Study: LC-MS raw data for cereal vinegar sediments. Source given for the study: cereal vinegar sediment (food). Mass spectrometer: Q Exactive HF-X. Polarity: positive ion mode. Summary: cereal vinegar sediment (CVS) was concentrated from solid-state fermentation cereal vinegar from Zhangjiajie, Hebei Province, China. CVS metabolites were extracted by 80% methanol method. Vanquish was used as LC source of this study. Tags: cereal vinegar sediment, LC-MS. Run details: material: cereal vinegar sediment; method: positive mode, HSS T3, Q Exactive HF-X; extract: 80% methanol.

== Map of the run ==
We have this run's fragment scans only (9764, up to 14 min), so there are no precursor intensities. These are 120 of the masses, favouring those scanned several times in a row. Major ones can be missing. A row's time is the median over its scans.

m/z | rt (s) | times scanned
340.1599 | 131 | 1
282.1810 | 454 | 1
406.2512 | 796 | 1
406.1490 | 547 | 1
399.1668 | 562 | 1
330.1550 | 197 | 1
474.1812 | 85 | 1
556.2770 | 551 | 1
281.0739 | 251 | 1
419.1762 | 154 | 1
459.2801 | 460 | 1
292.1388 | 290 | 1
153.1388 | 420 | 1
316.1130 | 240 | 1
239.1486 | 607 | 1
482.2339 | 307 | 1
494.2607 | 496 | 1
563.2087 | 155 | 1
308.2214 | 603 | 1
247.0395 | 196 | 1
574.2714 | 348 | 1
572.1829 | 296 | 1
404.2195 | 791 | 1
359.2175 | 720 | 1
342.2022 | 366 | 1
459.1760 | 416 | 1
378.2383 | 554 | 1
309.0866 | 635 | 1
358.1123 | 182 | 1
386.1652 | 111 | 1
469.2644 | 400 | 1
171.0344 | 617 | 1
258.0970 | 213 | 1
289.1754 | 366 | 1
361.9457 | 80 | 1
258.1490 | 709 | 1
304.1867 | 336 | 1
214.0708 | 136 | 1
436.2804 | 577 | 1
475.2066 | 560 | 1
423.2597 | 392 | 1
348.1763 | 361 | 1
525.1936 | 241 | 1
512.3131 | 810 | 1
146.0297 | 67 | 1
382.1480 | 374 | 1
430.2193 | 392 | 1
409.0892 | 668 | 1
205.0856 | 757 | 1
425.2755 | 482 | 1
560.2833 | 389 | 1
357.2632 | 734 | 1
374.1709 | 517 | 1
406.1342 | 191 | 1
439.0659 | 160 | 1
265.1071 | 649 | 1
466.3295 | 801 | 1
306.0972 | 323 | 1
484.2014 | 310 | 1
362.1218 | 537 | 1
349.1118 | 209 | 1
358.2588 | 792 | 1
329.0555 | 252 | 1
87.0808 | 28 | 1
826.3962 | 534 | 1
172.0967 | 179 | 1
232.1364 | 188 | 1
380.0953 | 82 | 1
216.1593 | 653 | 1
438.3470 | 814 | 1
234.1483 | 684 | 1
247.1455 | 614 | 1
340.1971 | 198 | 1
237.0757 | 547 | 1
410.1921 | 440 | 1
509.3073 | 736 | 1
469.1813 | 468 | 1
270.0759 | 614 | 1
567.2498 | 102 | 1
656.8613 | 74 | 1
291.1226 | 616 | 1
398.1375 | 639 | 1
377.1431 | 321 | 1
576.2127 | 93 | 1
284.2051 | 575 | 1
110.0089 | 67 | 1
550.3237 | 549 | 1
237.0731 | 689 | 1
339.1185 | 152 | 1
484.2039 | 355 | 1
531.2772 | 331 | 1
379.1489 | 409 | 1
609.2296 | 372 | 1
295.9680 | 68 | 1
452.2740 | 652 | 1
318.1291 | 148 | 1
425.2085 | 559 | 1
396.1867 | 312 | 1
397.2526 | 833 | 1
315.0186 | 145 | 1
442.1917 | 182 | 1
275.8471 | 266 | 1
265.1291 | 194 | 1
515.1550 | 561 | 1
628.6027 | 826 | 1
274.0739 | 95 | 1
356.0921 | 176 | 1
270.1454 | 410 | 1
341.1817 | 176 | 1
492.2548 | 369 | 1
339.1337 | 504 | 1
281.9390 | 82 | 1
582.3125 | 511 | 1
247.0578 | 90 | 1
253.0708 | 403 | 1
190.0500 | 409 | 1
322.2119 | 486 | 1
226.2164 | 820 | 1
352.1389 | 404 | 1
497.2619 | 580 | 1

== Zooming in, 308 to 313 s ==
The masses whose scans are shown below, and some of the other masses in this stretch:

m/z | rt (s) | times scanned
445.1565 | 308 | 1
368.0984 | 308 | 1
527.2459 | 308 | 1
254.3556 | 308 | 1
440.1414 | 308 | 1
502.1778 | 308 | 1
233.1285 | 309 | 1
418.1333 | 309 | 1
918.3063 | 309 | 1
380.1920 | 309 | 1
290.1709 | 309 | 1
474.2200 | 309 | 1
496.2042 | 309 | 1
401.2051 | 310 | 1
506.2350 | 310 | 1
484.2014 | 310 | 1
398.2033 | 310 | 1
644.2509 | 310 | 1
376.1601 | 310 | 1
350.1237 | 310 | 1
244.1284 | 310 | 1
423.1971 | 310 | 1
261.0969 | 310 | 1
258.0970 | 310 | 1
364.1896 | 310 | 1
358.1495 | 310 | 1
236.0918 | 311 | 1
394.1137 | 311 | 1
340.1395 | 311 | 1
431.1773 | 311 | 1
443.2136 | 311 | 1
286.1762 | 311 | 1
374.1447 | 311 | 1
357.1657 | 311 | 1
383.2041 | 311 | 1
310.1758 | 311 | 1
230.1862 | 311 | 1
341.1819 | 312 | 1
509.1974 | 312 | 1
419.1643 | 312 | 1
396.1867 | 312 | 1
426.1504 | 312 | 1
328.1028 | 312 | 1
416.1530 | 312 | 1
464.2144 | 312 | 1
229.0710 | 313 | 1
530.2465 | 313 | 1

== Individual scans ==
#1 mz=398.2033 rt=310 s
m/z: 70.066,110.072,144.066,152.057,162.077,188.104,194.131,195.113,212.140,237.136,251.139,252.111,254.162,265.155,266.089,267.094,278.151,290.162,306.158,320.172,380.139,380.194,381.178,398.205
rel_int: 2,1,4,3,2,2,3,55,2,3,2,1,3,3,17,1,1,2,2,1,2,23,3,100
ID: Losses from the precursor: H2O to 380.194. Fragments with one fitting formula: 144.066 C6H10NO3+.

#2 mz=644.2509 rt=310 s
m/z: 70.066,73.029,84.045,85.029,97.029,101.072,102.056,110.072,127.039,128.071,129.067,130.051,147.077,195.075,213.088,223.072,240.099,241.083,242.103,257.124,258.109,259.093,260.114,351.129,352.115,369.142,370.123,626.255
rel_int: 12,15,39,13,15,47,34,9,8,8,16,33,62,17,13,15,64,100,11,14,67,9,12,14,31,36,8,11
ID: Best ion formula, uncertain: C25H38N7O13+. Confidence 0.77.
Fragment ions: 70.066 C4H8N+ | 73.029 C3H5O2+ | 84.045 C4H6NO+ | 85.029 C4H5O2+ | 97.029 C5H5O2+ | 101.072 C4H9N2O+ | 102.056 C4H8NO2+ | 110.072 C5H8N3+ | 127.039 C6H7O3+ | 128.071 C6H10NO2+ | 129.067 C5H9N2O2+ | 130.051 C5H8NO3+ | 147.077 C5H11N2O3+ | 213.088 C9H13N2O4+ | 223.072 C10H11N2O4+ | 240.099 C10H14N3O4+ | 241.083 C10H13N2O5+ | 257.124 C9H21O8+ | 258.109 C10H16N3O5+ | 259.093 C10H15N2O6+ | 352.115 C15H18N3O7+ | 370.123 C10H20N5O10+

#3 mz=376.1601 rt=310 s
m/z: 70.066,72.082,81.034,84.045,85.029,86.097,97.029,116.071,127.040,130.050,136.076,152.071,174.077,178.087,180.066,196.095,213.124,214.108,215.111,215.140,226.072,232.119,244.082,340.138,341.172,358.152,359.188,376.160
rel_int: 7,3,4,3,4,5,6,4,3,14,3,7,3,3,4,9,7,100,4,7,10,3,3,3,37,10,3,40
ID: Likely formula C16H25NO9 ([M+H]+, ion C16H26NO9+). Confidence 0.86.
Fragment ions: 70.066 C4H8N+ | 86.097 C5H12N+ | 97.029 C5H5O2+ | 116.071 C5H10NO2+ | 130.050 C5H8NO3+ | 152.071 C8H10NO2+ | 214.108 C10H16NO4+ loss of C6H10O5 | 226.072 C10H12NO5+ loss of C6H14O4 | 358.152 C16H24NO8+ loss of H2O | 376.160 C16H26NO9+ precursor

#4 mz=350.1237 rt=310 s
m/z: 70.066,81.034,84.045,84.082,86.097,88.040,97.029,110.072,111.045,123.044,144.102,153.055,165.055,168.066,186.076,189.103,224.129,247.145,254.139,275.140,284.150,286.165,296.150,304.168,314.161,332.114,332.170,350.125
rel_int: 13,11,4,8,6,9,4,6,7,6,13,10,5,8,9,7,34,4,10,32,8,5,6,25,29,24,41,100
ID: Fragments with one fitting formula: 168.066 C8H10NO3+, 153.055 C8H9O3+, 144.102 C7H14NO2+, 123.044 C7H7O2+, 111.045 C6H7O2+, 110.072 C5H8N3+, 97.029 C5H5O2+, 88.040 C3H6NO2+, 86.097 C5H12N+, 84.082 C5H10N+, 84.045 C4H6NO+, 81.034 C5H5O+, 70.066 C4H8N+. Possible markers: 84.082 (lysine or pipecolate immonium), 70.066 (proline immonium).

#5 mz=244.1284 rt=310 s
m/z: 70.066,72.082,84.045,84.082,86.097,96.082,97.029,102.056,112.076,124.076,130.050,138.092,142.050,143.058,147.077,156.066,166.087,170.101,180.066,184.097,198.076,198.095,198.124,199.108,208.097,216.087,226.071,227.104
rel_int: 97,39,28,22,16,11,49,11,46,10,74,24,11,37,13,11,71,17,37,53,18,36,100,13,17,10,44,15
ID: Losses from the precursor: NH3 to 227.104, CH3NO to 199.108, CH2O2 to 198.124. Fragments with one fitting formula: 147.077 C5H11N2O3+, 142.050 C6H8NO3+, 138.092 C8H12NO+, 130.050 C5H8NO3+, 124.076 C7H10NO+, 112.076 C6H10NO+, 102.056 C4H8NO2+, 97.029 C5H5O2+, 96.082 C6H10N+, 86.097 C5H12N+, 84.082 C5H10N+, 84.045 C4H6NO+, 72.082 C4H10N+, 70.066 C4H8N+. Possible markers: 86.097 (leucine or isoleucine immonium), 84.082 (lysine or pipecolate immonium), 84.045 (glutamate or glutamine fragment).

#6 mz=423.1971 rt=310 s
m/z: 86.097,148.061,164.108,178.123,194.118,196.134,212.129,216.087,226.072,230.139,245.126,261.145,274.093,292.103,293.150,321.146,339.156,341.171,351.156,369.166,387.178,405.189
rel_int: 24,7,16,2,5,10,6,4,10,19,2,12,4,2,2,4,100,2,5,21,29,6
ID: Likely formula C17H30N2O10 ([M+H]+, ion C17H31N2O10+). Confidence 0.99.
Fragment ions: 86.097 C5H12N+ | 148.061 C5H10NO4+ | 164.108 C10H14NO+ | 194.118 C11H16NO2+ | 196.134 C11H18NO2+ | 212.129 C11H18NO3+ | 216.087 C9H14NO5+ | 226.072 C10H12NO5+ | 230.139 C11H20NO4+ loss of C6H11NO6 | 261.145 C11H21N2O5+ loss of C6H10O5 | 274.093 C11H16NO7+ loss of C6H15NO3 | 339.156 C16H23N2O6+ | 351.156 C17H23N2O6+ | 369.166 C17H25N2O7+ loss of 3 H2O | 387.178 C17H27N2O8+ loss of 2 H2O | 405.189 C17H29N2O9+ loss of H2O
Structure candidates for C17H30N2O10 [M+H]+, most likely first: CC(C)CC(NCC(=O)C(O)C(O)C(O)CO)C(=O)NC(CCC(=O)O)C(=O)O (in silico): 0.14 | N-Fructosyl isoleucylglutamate, CCC(C)C(NCC1(O)OCC(O)C(O)C1O)C(=O)NC(CCC(=O)O)C(=O)O: 0.05 | CCC(C)C(NCC(=O)C(O)C(O)C(O)CO)C(=O)NC(CCC(=O)O)C(=O)O (in silico): 0.03 | other: 0.78

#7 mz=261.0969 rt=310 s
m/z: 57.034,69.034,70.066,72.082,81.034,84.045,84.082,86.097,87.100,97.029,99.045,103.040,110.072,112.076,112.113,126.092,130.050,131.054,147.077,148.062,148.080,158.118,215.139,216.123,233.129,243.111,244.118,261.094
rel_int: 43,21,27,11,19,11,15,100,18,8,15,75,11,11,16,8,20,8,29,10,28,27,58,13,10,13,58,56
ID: Losses from the precursor: C6H10O5 to 99.045, C6H12O6 to 81.034. Fragments with one fitting formula: 130.050 C5H8NO3+, 126.092 C7H12NO+, 112.076 C6H10NO+, 110.072 C5H8N3+, 103.040 C4H7O3+, 99.045 C5H7O2+, 97.029 C5H5O2+, 86.097 C5H12N+, 84.082 C5H10N+, 84.045 C4H6NO+, 81.034 C5H5O+, 72.082 C4H10N+, 70.066 C4H8N+, 69.034 C4H5O+. Possible markers: 86.097 (leucine or isoleucine immonium), 84.082 (lysine or pipecolate immonium), 70.066 (proline immonium).

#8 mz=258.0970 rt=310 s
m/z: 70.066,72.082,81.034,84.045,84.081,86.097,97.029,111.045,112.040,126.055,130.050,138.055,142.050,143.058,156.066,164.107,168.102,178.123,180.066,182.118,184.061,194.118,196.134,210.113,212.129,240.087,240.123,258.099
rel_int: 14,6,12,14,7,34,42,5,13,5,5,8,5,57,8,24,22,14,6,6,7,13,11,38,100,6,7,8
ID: The ion is C11H16NO6+. Another ion of the same compound would help confirm this. Confidence 0.95.
Fragment ions: 70.066 C4H8N+ loss of C7H8O6 | 72.082 C4H10N+ loss of C7H6O6 | 81.034 C5H5O+ loss of C6H11NO5 | 84.045 C4H6NO+ loss of C7H10O5 | 84.081 C5H10N+ loss of C6H6O6 | 86.097 C5H12N+ loss of C6H4O6 | 97.029 C5H5O2+ loss of C6H11NO4 | 111.045 C6H7O2+ loss of C5H9NO4 | 112.040 C5H6NO2+ loss of C6H10O4 | 126.055 C6H8NO2+ loss of C5H8O4 | 130.050 C5H8NO3+ loss of C6H8O3 | 138.055 C7H8NO2+ loss of C4H8O4 | 142.050 C6H8NO3+ loss of C5H8O3 | 156.066 C7H10NO3+ loss of C4H6O3 | 168.102 C9H14NO2+ loss of C2H2O4 | 180.066 C9H10NO3+ loss of C2H6O3 | 184.061 C8H10NO4+ loss of C3H6O2 | 240.087 C11H14NO5+ loss of H2O | 258.099 C11H16NO6+ precursor

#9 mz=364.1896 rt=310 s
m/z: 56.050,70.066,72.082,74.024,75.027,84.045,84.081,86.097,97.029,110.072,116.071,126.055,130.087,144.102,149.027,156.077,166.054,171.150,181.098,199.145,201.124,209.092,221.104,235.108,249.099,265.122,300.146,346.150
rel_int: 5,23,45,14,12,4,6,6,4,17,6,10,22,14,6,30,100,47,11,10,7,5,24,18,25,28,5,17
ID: Candidate ion formulas, none certain: C15H30N3O5S+ 0.16. Fragments with one fitting formula: 171.150 C9H19N2O+, 156.077 C6H10N3O2+, 144.102 C7H14NO2+, 130.087 C6H12NO2+, 126.055 C6H8NO2+, 116.071 C5H10NO2+, 110.072 C5H8N3+, 86.097 C5H12N+, 84.081 C5H10N+, 74.024 C2H4NO2+, 72.082 C4H10N+, 70.066 C4H8N+. Possible markers: 110.072 (histidine immonium), 70.066 (proline immonium).

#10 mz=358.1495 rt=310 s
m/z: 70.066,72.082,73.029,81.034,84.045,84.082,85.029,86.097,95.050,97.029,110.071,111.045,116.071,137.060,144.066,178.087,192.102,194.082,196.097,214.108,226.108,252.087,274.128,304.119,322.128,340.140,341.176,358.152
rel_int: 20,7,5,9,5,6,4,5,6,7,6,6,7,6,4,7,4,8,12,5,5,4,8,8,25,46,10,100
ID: Best ion formula, uncertain: C16H24NO8+. Confidence 0.82.
Fragment ions: 70.066 C4H8N+ | 72.082 C4H10N+ | 73.029 C3H5O2+ | 81.034 C5H5O+ | 84.045 C4H6NO+ | 84.082 C5H10N+ | 85.029 C4H5O2+ | 86.097 C5H12N+ | 95.050 C6H7O+ | 97.029 C5H5O2+ | 111.045 C6H7O2+ | 116.071 C5H10NO2+ | 137.060 C8H9O2+ | 144.066 C6H10NO3+ | 178.087 C10H12NO2+ loss of C6H12O6 | 192.102 C11H14NO2+ loss of C5H10O6 | 194.082 C10H12NO3+ loss of C6H12O5 | 214.108 C10H16NO4+ loss of C6H8O4 | 226.108 C11H16NO4+ loss of C5H8O4 | 304.119 C16H18NO5+ loss of 3 H2O | 340.140 C16H22NO7+ loss of H2O | 358.152 C16H24NO8+ precursor

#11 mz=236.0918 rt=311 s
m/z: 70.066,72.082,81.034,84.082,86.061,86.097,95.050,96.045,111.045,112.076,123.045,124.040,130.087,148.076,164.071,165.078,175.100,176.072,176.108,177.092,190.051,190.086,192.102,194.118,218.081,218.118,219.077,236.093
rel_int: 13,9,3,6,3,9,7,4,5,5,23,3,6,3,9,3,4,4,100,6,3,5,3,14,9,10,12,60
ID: The ion is C12H14NO4+. Confidence 1.00.
Fragment ions: 70.066 C4H8N+ loss of C8H6O4 | 72.082 C4H10N+ loss of C8H4O4 | 84.082 C5H10N+ loss of C7H4O4 | 95.050 C6H7O+ loss of C6H7NO3 | 96.045 C5H6NO+ loss of C7H8O3 | 111.045 C6H7O2+ loss of C6H7NO2 | 112.076 C6H10NO+ loss of C6H4O3 | 123.045 C7H7O2+ loss of C5H7NO2 | 164.071 C9H10NO2+ loss of C3H4O2 | 177.092 C11H13O2+ loss of CHNO2 | 236.093 C12H14NO4+ precursor

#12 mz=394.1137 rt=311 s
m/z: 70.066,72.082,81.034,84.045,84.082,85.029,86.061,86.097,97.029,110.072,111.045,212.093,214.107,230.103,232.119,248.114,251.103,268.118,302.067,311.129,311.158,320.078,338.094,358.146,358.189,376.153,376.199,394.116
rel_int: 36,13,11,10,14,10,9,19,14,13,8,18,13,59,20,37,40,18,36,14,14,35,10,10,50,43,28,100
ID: Fragments with one fitting formula: 111.045 C6H7O2+, 110.072 C5H8N3+, 97.029 C5H5O2+, 86.097 C5H12N+, 86.061 C4H8NO+, 85.029 C4H5O2+, 84.082 C5H10N+, 84.045 C4H6NO+, 81.034 C5H5O+, 72.082 C4H10N+, 70.066 C4H8N+. Possible markers: 110.072 (histidine immonium), 86.097 (leucine or isoleucine immonium), 84.082 (lysine or pipecolate immonium).

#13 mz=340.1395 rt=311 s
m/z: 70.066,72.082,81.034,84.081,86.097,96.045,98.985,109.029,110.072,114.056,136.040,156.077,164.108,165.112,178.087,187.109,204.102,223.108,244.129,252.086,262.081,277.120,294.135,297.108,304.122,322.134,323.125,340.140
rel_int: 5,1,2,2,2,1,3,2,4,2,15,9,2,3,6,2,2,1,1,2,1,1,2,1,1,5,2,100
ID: Losses from the precursor: CH2O2 to 294.135, C6H10O5 to 178.087, C6H8O6 to 164.108. Fragments with one fitting formula: 164.108 C10H14NO+, 156.077 C6H10N3O2+, 114.056 C5H8NO2+, 110.072 C5H8N3+, 109.029 C6H5O2+, 96.045 C5H6NO+, 86.097 C5H12N+, 84.081 C5H10N+, 81.034 C5H5O+, 72.082 C4H10N+, 70.066 C4H8N+. Possible markers: 110.072 (histidine immonium), 70.066 (proline immonium).

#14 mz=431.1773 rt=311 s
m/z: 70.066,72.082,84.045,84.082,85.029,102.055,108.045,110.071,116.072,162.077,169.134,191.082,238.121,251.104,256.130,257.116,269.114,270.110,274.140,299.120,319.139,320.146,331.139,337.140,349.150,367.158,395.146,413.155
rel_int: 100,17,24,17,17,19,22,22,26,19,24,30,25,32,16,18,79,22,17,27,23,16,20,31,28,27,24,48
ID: Fragments with one fitting formula: 169.134 C9H17N2O+, 162.077 C6H12NO4+, 116.072 C5H10NO2+, 110.071 C5H8N3+, 108.045 C6H6NO+, 102.055 C4H8NO2+, 85.029 C4H5O2+, 84.082 C5H10N+, 84.045 C4H6NO+, 70.066 C4H8N+. Possible markers: 110.071 (histidine immonium), 84.082 (lysine or pipecolate immonium), 84.045 (glutamate or glutamine fragment).

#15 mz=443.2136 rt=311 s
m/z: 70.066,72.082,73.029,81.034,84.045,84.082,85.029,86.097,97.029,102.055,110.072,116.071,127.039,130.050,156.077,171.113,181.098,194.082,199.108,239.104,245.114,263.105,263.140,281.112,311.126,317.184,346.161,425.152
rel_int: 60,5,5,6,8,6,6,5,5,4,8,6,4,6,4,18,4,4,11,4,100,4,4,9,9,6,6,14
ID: Likely formula C19H30N4O8 ([M+H]+, ion C19H31N4O8+). Confidence 1.00.
Fragment ions: 70.066 C4H8N+ | 72.082 C4H10N+ | 73.029 C3H5O2+ | 81.034 C5H5O+ | 84.045 C4H6NO+ | 84.082 C5H10N+ | 85.029 C4H5O2+ | 86.097 C5H12N+ | 97.029 C5H5O2+ | 102.055 C4H8NO2+ | 110.072 C5H8N3+ | 116.071 C5H10NO2+ | 130.050 C5H8NO3+ | 156.077 C6H10N3O2+ | 171.113 C8H15N2O2+ | 194.082 C10H12NO3+ | 239.104 C11H15N2O4+ | 245.114 C10H17N2O5+ loss of C9H14N2O3 | 263.105 C13H15N2O4+ loss of C6H16N2O4 | 263.140 C14H19N2O3+ loss of C5H12N2O5 | 311.126 C14H19N2O6+ loss of C5H12N2O2 | 317.184 C13H25N4O5+ loss of C6H6O3

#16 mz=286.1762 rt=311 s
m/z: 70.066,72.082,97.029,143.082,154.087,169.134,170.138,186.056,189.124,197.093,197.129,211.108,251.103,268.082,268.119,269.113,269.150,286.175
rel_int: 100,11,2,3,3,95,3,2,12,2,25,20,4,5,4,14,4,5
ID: [M+H]+ of C13H23N3O4; a weak lead is Pro-Val-Ala, CC(NC(=O)C(NC(=O)C1CCCN1)C(C)C)C(=O)O or something close to it. Confidence 0.50. Class: Carboxylic acids and derivatives.
Fragment ions: 70.066 C4H8N+ | 72.082 C4H10N+ | 169.134 C9H17N2O+ loss of C4H7NO3 | 189.124 C8H17N2O3+ loss of C5H7NO | 197.129 C10H17N2O2+ loss of C3H7NO2 | 211.108 C10H15N2O3+ loss of C3H9NO | 286.175 C13H24N3O4+ precursor
Structure candidates for C13H23N3O4 [M+H]+, most likely first: Pro-Val-Ala, CC(NC(=O)C(NC(=O)C1CCCN1)C(C)C)C(=O)O: 0.16 | other: 0.84

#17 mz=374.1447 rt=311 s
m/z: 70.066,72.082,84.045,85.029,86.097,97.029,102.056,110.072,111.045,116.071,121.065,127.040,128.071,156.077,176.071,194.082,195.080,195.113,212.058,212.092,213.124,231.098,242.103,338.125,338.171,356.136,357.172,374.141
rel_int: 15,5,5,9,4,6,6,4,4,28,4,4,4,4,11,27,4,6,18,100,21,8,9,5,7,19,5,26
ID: Likely formula C16H23NO9 ([M+H]+, ion C16H24NO9+). Confidence 0.85.
Fragment ions: 70.066 C4H8N+ | 72.082 C4H10N+ | 84.045 C4H6NO+ | 85.029 C4H5O2+ | 97.029 C5H5O2+ | 102.056 C4H8NO2+ | 116.071 C5H10NO2+ | 127.040 C6H7O3+ | 176.071 C10H10NO2+ loss of C6H14O7 | 194.082 C10H12NO3+ loss of C6H12O6 | 212.092 C10H14NO4+ loss of C6H10O5 | 242.103 C11H16NO5+ loss of C5H8O4 | 338.125 C16H20NO7+ loss of 2 H2O | 356.136 C16H22NO8+ loss of H2O

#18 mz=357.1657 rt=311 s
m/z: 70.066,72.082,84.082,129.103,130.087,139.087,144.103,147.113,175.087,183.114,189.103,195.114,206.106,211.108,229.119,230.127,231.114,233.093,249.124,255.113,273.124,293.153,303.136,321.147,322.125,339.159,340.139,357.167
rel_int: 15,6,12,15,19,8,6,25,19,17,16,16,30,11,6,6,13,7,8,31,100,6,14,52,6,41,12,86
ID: The ion is C16H25N2O7+. Confidence 0.98.
Fragment ions: 70.066 C4H8N+ | 72.082 C4H10N+ | 84.082 C5H10N+ | 129.103 C6H13N2O+ | 130.087 C6H12NO2+ | 139.087 C7H11N2O+ | 144.103 C7H14NO2+ | 147.113 C6H15N2O2+ | 175.087 C10H11N2O+ loss of C6H14O6 | 183.114 C9H15N2O2+ loss of C7H10O5 | 189.103 C11H13N2O+ loss of C5H12O6 | 195.114 C10H15N2O2+ loss of C6H10O5 | 206.106 C11H14N2O2+• | 211.108 C10H15N2O3+ loss of C6H10O4 | 229.119 C10H17N2O4+ loss of C6H8O3 | 231.114 C13H15N2O2+ | 249.124 C13H17N2O3+ loss of C3H8O4 | 255.113 C15H15N2O2+ | 273.124 C15H17N2O3+ | 303.136 C16H19N2O4+ loss of 3 H2O | 321.147 C16H21N2O5+ loss of 2 H2O | 357.167 C16H25N2O7+ precursor

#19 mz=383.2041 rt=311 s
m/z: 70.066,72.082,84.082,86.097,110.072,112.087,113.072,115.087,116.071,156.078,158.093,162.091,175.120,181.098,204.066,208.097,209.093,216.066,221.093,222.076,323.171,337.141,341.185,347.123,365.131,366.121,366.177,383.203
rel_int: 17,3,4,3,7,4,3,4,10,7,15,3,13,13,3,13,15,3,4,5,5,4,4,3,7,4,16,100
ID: Fragments with one fitting formula: 158.093 C6H12N3O2+, 156.078 C6H10N3O2+, 116.071 C5H10NO2+, 115.087 C5H11N2O+, 113.072 C5H9N2O+, 112.087 C5H10N3+, 110.072 C5H8N3+, 86.097 C5H12N+, 84.082 C5H10N+, 72.082 C4H10N+, 70.066 C4H8N+. Possible markers: 110.072 (histidine immonium), 86.097 (leucine or isoleucine immonium), 84.082 (lysine or pipecolate immonium).

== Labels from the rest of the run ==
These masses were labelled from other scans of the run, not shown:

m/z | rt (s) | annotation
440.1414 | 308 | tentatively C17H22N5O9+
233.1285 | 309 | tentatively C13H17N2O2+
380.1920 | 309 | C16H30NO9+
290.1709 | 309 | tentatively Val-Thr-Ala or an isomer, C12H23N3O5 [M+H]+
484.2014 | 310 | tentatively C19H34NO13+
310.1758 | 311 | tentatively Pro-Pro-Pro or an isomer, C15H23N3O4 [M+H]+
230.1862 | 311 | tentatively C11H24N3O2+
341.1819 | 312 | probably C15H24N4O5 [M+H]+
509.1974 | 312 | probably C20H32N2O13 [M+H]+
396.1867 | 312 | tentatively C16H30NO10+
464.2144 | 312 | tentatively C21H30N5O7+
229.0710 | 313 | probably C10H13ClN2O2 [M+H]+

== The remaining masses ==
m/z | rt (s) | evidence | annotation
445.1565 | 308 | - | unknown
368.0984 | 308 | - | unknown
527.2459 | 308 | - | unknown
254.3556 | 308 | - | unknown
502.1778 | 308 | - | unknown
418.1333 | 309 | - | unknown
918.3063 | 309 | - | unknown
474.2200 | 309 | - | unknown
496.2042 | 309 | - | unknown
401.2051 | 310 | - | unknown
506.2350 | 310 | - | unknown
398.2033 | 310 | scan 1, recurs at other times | unknown (perhaps background, or a peak's tail)
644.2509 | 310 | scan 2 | tentatively C25H38N7O13+
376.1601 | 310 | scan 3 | probably C16H25NO9 [M+H]+
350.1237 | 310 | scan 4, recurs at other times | unknown (perhaps background, or a peak's tail)
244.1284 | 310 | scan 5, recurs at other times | unknown (perhaps background, or a peak's tail)
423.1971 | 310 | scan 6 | probably C17H30N2O10 [M+H]+
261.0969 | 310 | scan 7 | unknown
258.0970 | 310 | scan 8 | probably C11H16NO6+
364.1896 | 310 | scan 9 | unknown
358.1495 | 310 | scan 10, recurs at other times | tentatively C16H24NO8+ (perhaps background, or a peak's tail)
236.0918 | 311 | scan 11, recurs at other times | C12H14NO4+ (perhaps background, or a peak's tail)
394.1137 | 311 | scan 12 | unknown
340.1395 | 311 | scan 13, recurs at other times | unknown (perhaps background, or a peak's tail)
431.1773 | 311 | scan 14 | unknown
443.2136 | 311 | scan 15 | probably C19H30N4O8 [M+H]+
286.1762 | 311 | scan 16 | tentatively Pro-Val-Ala or an isomer, C13H23N3O4 [M+H]+
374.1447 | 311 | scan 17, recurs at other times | probably C16H23NO9 [M+H]+ (perhaps background, or a peak's tail)
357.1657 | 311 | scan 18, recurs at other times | C16H25N2O7+ (perhaps background, or a peak's tail)
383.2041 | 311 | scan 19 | unknown
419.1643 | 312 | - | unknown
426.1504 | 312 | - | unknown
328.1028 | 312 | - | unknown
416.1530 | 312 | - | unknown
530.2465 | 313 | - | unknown